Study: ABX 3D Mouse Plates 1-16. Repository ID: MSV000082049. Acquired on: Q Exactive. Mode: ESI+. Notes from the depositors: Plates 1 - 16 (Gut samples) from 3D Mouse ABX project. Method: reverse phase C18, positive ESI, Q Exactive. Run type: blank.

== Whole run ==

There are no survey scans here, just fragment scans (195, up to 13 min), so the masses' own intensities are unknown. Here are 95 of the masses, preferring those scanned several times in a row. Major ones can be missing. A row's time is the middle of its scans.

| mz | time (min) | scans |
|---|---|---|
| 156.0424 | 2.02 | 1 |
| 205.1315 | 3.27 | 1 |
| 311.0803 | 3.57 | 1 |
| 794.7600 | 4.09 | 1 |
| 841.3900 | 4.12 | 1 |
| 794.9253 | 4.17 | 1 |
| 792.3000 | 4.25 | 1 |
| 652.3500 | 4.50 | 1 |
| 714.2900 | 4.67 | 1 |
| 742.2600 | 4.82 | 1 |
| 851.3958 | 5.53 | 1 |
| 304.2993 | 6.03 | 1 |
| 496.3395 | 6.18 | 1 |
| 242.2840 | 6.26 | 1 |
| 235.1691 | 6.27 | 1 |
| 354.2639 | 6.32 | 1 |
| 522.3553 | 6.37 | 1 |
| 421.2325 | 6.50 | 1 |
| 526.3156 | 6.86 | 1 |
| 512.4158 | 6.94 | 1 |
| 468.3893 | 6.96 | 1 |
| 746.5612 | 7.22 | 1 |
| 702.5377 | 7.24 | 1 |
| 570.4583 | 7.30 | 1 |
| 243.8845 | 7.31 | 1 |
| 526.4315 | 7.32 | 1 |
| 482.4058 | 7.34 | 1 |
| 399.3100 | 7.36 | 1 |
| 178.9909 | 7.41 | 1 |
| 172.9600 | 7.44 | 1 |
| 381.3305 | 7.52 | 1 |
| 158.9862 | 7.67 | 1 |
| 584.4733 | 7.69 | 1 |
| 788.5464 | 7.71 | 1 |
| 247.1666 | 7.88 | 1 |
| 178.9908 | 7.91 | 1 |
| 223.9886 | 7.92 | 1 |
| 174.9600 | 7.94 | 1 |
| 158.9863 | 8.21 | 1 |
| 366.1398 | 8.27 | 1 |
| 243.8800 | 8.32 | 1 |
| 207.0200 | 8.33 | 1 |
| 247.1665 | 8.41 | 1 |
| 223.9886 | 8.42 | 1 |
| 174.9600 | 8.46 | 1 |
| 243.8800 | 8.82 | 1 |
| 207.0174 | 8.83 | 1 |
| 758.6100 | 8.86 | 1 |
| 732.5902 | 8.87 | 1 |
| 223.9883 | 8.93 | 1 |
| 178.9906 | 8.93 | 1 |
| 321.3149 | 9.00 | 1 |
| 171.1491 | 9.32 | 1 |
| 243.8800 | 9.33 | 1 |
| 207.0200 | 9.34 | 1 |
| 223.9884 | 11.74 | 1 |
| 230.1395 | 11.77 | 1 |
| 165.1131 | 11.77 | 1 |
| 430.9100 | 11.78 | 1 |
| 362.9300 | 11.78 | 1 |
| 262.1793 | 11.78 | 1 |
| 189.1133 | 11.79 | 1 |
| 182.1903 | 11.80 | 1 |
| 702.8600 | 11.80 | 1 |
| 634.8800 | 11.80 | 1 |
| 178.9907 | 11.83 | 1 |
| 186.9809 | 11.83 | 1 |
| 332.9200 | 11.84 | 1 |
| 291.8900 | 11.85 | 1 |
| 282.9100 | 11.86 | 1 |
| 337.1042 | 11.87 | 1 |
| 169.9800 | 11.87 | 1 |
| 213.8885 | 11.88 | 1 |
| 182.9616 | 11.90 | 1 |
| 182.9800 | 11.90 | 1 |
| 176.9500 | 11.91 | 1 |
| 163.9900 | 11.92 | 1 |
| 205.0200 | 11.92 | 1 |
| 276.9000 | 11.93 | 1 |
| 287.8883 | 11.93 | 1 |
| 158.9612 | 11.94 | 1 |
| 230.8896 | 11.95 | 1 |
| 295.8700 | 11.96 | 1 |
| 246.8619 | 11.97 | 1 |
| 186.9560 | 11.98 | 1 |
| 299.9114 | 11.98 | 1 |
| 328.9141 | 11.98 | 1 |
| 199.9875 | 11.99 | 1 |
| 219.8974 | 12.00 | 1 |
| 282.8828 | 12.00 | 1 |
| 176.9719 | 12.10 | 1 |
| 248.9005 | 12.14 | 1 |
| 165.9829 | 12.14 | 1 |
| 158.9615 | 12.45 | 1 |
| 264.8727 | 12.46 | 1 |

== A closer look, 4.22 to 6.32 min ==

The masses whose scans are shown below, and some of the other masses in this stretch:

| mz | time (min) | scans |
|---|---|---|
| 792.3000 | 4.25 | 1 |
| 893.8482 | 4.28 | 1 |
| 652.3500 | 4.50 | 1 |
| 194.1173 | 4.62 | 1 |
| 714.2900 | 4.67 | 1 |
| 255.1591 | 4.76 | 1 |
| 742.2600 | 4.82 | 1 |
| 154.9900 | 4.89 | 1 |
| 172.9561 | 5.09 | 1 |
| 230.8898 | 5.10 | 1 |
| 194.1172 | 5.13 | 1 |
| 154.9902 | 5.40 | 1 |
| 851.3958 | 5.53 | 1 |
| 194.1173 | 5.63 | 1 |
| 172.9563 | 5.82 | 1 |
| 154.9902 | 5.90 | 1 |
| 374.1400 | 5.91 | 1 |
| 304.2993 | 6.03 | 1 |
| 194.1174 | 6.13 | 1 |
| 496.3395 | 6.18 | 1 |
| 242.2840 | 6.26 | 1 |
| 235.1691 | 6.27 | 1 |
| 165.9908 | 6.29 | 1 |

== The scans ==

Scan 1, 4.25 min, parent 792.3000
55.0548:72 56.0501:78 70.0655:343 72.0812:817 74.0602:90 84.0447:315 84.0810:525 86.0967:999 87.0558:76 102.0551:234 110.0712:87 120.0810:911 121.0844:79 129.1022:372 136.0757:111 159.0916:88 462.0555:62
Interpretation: No confident match or formula.

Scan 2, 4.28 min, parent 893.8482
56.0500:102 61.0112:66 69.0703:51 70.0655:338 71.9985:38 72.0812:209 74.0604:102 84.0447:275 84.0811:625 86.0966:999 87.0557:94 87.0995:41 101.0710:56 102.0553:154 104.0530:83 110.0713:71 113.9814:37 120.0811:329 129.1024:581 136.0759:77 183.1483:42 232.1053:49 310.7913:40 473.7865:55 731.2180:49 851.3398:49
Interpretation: Unknown.

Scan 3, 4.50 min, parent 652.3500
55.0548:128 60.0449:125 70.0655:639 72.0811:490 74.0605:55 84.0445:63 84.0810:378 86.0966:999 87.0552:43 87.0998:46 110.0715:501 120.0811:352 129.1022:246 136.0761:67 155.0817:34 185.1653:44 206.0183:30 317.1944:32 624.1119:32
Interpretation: Unassigned.

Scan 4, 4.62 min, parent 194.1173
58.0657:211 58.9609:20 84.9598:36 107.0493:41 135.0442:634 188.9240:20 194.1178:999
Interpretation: [M]+ of C11H16NO2; best candidate, uncertain: (4-carboxyphenyl)methyl-trimethylazanium, C[N+](C)(C)Cc1ccc(C(=O)O)cc1. (p = 0.57).
Fragment ions: m/z 58.0657 C3H8N+; m/z 107.0493 C7H7O+ (C4H9NO lost); m/z 135.0442 C8H7O2+ (C3H9N lost); m/z 194.1178 precursor
Possible structures for C11H16NO2 [M]+ (probability): (4-carboxyphenyl)methyl-trimethylazanium, C[N+](C)(C)Cc1ccc(C(=O)O)cc1 57%; (3-carboxyphenyl)methyl-trimethylazanium, C[N+](C)(C)Cc1cccc(C(=O)O)c1 6%; something else 37%

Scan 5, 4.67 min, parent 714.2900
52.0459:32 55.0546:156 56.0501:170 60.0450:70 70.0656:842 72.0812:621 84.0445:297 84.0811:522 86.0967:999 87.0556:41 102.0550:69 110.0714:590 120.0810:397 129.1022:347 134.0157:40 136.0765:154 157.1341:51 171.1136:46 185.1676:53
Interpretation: No confident match or formula.

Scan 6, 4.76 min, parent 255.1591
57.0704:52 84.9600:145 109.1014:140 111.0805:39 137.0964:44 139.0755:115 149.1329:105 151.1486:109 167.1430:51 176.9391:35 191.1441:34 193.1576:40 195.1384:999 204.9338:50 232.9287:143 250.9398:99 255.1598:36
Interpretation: Ion C14H23O4+, likely [M+H]+ of C14H22O4; structure open. (p = 0.90).
Fragment ions: m/z 57.0704 C4H9+; m/z 109.1014 C8H13+; m/z 137.0964 C9H13O+; m/z 139.0755 C8H11O2+; m/z 149.1329 C11H17+; m/z 151.1486 C11H19+; m/z 167.1430 C11H19O+ (C3H4O3 lost); m/z 195.1384 C12H19O2+ (C2H4O2 lost); m/z 255.1598 precursor

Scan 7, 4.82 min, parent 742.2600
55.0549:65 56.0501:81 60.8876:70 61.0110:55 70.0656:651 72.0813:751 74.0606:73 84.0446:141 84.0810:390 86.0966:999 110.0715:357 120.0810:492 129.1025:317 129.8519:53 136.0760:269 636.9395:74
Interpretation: Tentative composition C39H40N3O12+. Another ion of the same compound would help confirm this. (p = 0.61).
Fragment ions: m/z 55.0549 C4H7+; m/z 56.0501 C3H6N+; m/z 70.0656 C4H8N+; m/z 72.0813 C4H10N+; m/z 74.0606 C3H8NO+; m/z 84.0446 C4H6NO+; m/z 84.0810 C5H10N+; m/z 86.0966 C5H12N+; m/z 110.0715 C5H8N3+; m/z 120.0810 C8H10N+; m/z 129.1025 C6H13N2O+; m/z 136.0760 C8H10NO+

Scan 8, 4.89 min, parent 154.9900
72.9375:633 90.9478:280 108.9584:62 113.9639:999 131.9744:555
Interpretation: Likely inorganic or metal-containing ion. (p = 0.80)

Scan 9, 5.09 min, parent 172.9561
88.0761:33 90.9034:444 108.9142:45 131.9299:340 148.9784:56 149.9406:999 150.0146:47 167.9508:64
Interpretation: Likely inorganic or metal-containing ion. (p = 0.80)

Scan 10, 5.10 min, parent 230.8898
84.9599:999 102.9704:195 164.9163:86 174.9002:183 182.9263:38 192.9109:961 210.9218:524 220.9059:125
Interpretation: Likely inorganic or metal-containing ion. (p = 0.80)

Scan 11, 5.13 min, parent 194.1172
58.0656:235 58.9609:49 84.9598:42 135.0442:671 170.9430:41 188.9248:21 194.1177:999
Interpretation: [M]+ of C11H16NO2; best candidate, uncertain: (4-carboxyphenyl)methyl-trimethylazanium, C[N+](C)(C)Cc1ccc(C(=O)O)cc1. (p = 0.56).
Fragment ions: m/z 58.0656 C3H8N+; m/z 135.0442 C8H7O2+ (C3H9N lost); m/z 194.1177 precursor
Possible structures for C11H16NO2 [M]+ (probability): (4-carboxyphenyl)methyl-trimethylazanium, C[N+](C)(C)Cc1ccc(C(=O)O)cc1 56%; (3-carboxyphenyl)methyl-trimethylazanium, C[N+](C)(C)Cc1cccc(C(=O)O)c1 6%; something else 38%

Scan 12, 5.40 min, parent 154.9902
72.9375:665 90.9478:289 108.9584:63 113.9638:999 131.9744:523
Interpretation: Likely inorganic or metal-containing ion. (p = 0.80)

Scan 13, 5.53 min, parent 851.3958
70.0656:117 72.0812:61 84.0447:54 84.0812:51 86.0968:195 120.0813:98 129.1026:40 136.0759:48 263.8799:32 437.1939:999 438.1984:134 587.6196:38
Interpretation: No annotation.

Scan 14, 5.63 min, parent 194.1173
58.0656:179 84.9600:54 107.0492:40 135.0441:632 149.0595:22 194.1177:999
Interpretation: [M]+ of C11H16NO2; best candidate, uncertain: (4-carboxyphenyl)methyl-trimethylazanium, C[N+](C)(C)Cc1ccc(C(=O)O)cc1. (p = 0.57).
Fragment ions: m/z 58.0656 C3H8N+; m/z 107.0492 C7H7O+ (C4H9NO lost); m/z 135.0441 C8H7O2+ (C3H9N lost); m/z 194.1177 precursor
Possible structures for C11H16NO2 [M]+ (probability): (4-carboxyphenyl)methyl-trimethylazanium, C[N+](C)(C)Cc1ccc(C(=O)O)cc1 57%; (3-carboxyphenyl)methyl-trimethylazanium, C[N+](C)(C)Cc1cccc(C(=O)O)c1 6%; something else 37%

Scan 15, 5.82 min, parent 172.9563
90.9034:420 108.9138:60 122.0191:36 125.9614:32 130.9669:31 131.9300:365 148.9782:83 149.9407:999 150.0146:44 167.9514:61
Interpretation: Likely inorganic or metal-containing ion. (p = 0.80)

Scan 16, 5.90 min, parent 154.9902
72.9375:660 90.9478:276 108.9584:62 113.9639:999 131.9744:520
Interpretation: Likely inorganic or metal-containing ion. (p = 0.80)

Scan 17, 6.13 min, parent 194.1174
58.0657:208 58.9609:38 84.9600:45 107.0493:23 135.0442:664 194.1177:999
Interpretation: [M]+ of C11H16NO2; best candidate, uncertain: (4-carboxyphenyl)methyl-trimethylazanium, C[N+](C)(C)Cc1ccc(C(=O)O)cc1. (p = 0.57).
Fragment ions: m/z 58.0657 C3H8N+; m/z 135.0442 C8H7O2+ (C3H9N lost); m/z 194.1177 precursor
Possible structures for C11H16NO2 [M]+ (probability): (4-carboxyphenyl)methyl-trimethylazanium, C[N+](C)(C)Cc1ccc(C(=O)O)cc1 57%; (3-carboxyphenyl)methyl-trimethylazanium, C[N+](C)(C)Cc1cccc(C(=O)O)c1 6%; something else 37%

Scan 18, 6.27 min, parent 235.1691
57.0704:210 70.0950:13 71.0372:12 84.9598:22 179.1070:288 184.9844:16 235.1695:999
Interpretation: [M+H]+ of C15H22O2; best candidate, uncertain: 3,5-Ditert-butyl-4-hydroxybenzaldehyde, CC(C)(C)c1cc(C=O)cc(C(C)(C)C)c1O. (p = 0.55).
Fragment ions: m/z 57.0704 C4H9+; m/z 179.1070 C11H15O2+ (C4H8 lost); m/z 235.1695 precursor
Possible structures for C15H22O2 [M+H]+ (probability): 3,5-Ditert-butyl-4-hydroxybenzaldehyde, CC(C)(C)c1cc(C=O)cc(C(C)(C)C)c1O 55%; 3,5-Di-tert-butylsalicylaldehyde, CC(C)(C)c1cc(C=O)c(O)c(C(C)(C)C)c1 33%; something else 12%

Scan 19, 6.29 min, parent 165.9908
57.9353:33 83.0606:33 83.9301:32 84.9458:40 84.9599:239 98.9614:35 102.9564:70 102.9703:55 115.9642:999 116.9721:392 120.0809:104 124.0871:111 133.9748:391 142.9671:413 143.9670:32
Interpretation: Likely inorganic or metal-containing ion. (p = 0.80)

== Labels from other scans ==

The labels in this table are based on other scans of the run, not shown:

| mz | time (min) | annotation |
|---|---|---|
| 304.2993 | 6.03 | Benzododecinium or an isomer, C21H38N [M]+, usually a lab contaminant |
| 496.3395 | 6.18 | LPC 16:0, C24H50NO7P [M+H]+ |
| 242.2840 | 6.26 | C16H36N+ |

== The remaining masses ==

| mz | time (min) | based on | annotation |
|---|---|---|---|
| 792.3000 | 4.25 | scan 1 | unlabelled |
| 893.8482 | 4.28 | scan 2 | unlabelled |
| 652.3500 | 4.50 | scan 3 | unlabelled |
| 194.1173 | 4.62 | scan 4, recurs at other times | tentatively (4-carboxyphenyl)methyl-trimethylazanium, C11H16NO2 [M]+, usually a lab contaminant (perhaps background, or a peak's tail) |
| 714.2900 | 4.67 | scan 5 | unlabelled |
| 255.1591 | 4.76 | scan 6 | probably C14H22O4 [M+H]+ |
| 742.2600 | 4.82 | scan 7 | tentatively C39H40N3O12+ |
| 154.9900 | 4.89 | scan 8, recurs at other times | probably an inorganic or metal-containing ion (perhaps background, or a peak's tail) |
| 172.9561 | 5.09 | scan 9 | probably an inorganic or metal-containing ion |
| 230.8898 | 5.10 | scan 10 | probably an inorganic or metal-containing ion |
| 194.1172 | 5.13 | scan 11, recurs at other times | tentatively (4-carboxyphenyl)methyl-trimethylazanium, C11H16NO2 [M]+, usually a lab contaminant (perhaps background, or a peak's tail) |
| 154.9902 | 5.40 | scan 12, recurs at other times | probably an inorganic or metal-containing ion (perhaps background, or a peak's tail) |
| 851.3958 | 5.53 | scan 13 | unlabelled |
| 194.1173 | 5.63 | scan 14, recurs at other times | tentatively (4-carboxyphenyl)methyl-trimethylazanium, C11H16NO2 [M]+, usually a lab contaminant (perhaps background, or a peak's tail) |
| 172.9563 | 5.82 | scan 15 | probably an inorganic or metal-containing ion |
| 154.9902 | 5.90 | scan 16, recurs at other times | probably an inorganic or metal-containing ion (perhaps background, or a peak's tail) |
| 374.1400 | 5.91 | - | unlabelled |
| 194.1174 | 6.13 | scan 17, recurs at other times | tentatively (4-carboxyphenyl)methyl-trimethylazanium, C11H16NO2 [M]+, usually a lab contaminant (perhaps background, or a peak's tail) |
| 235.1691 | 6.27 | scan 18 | tentatively 3,5-Ditert-butyl-4-hydroxybenzaldehyde, C15H22O2 [M+H]+, usually a lab contaminant |
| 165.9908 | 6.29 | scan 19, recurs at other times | probably an inorganic or metal-containing ion (perhaps background, or a peak's tail) |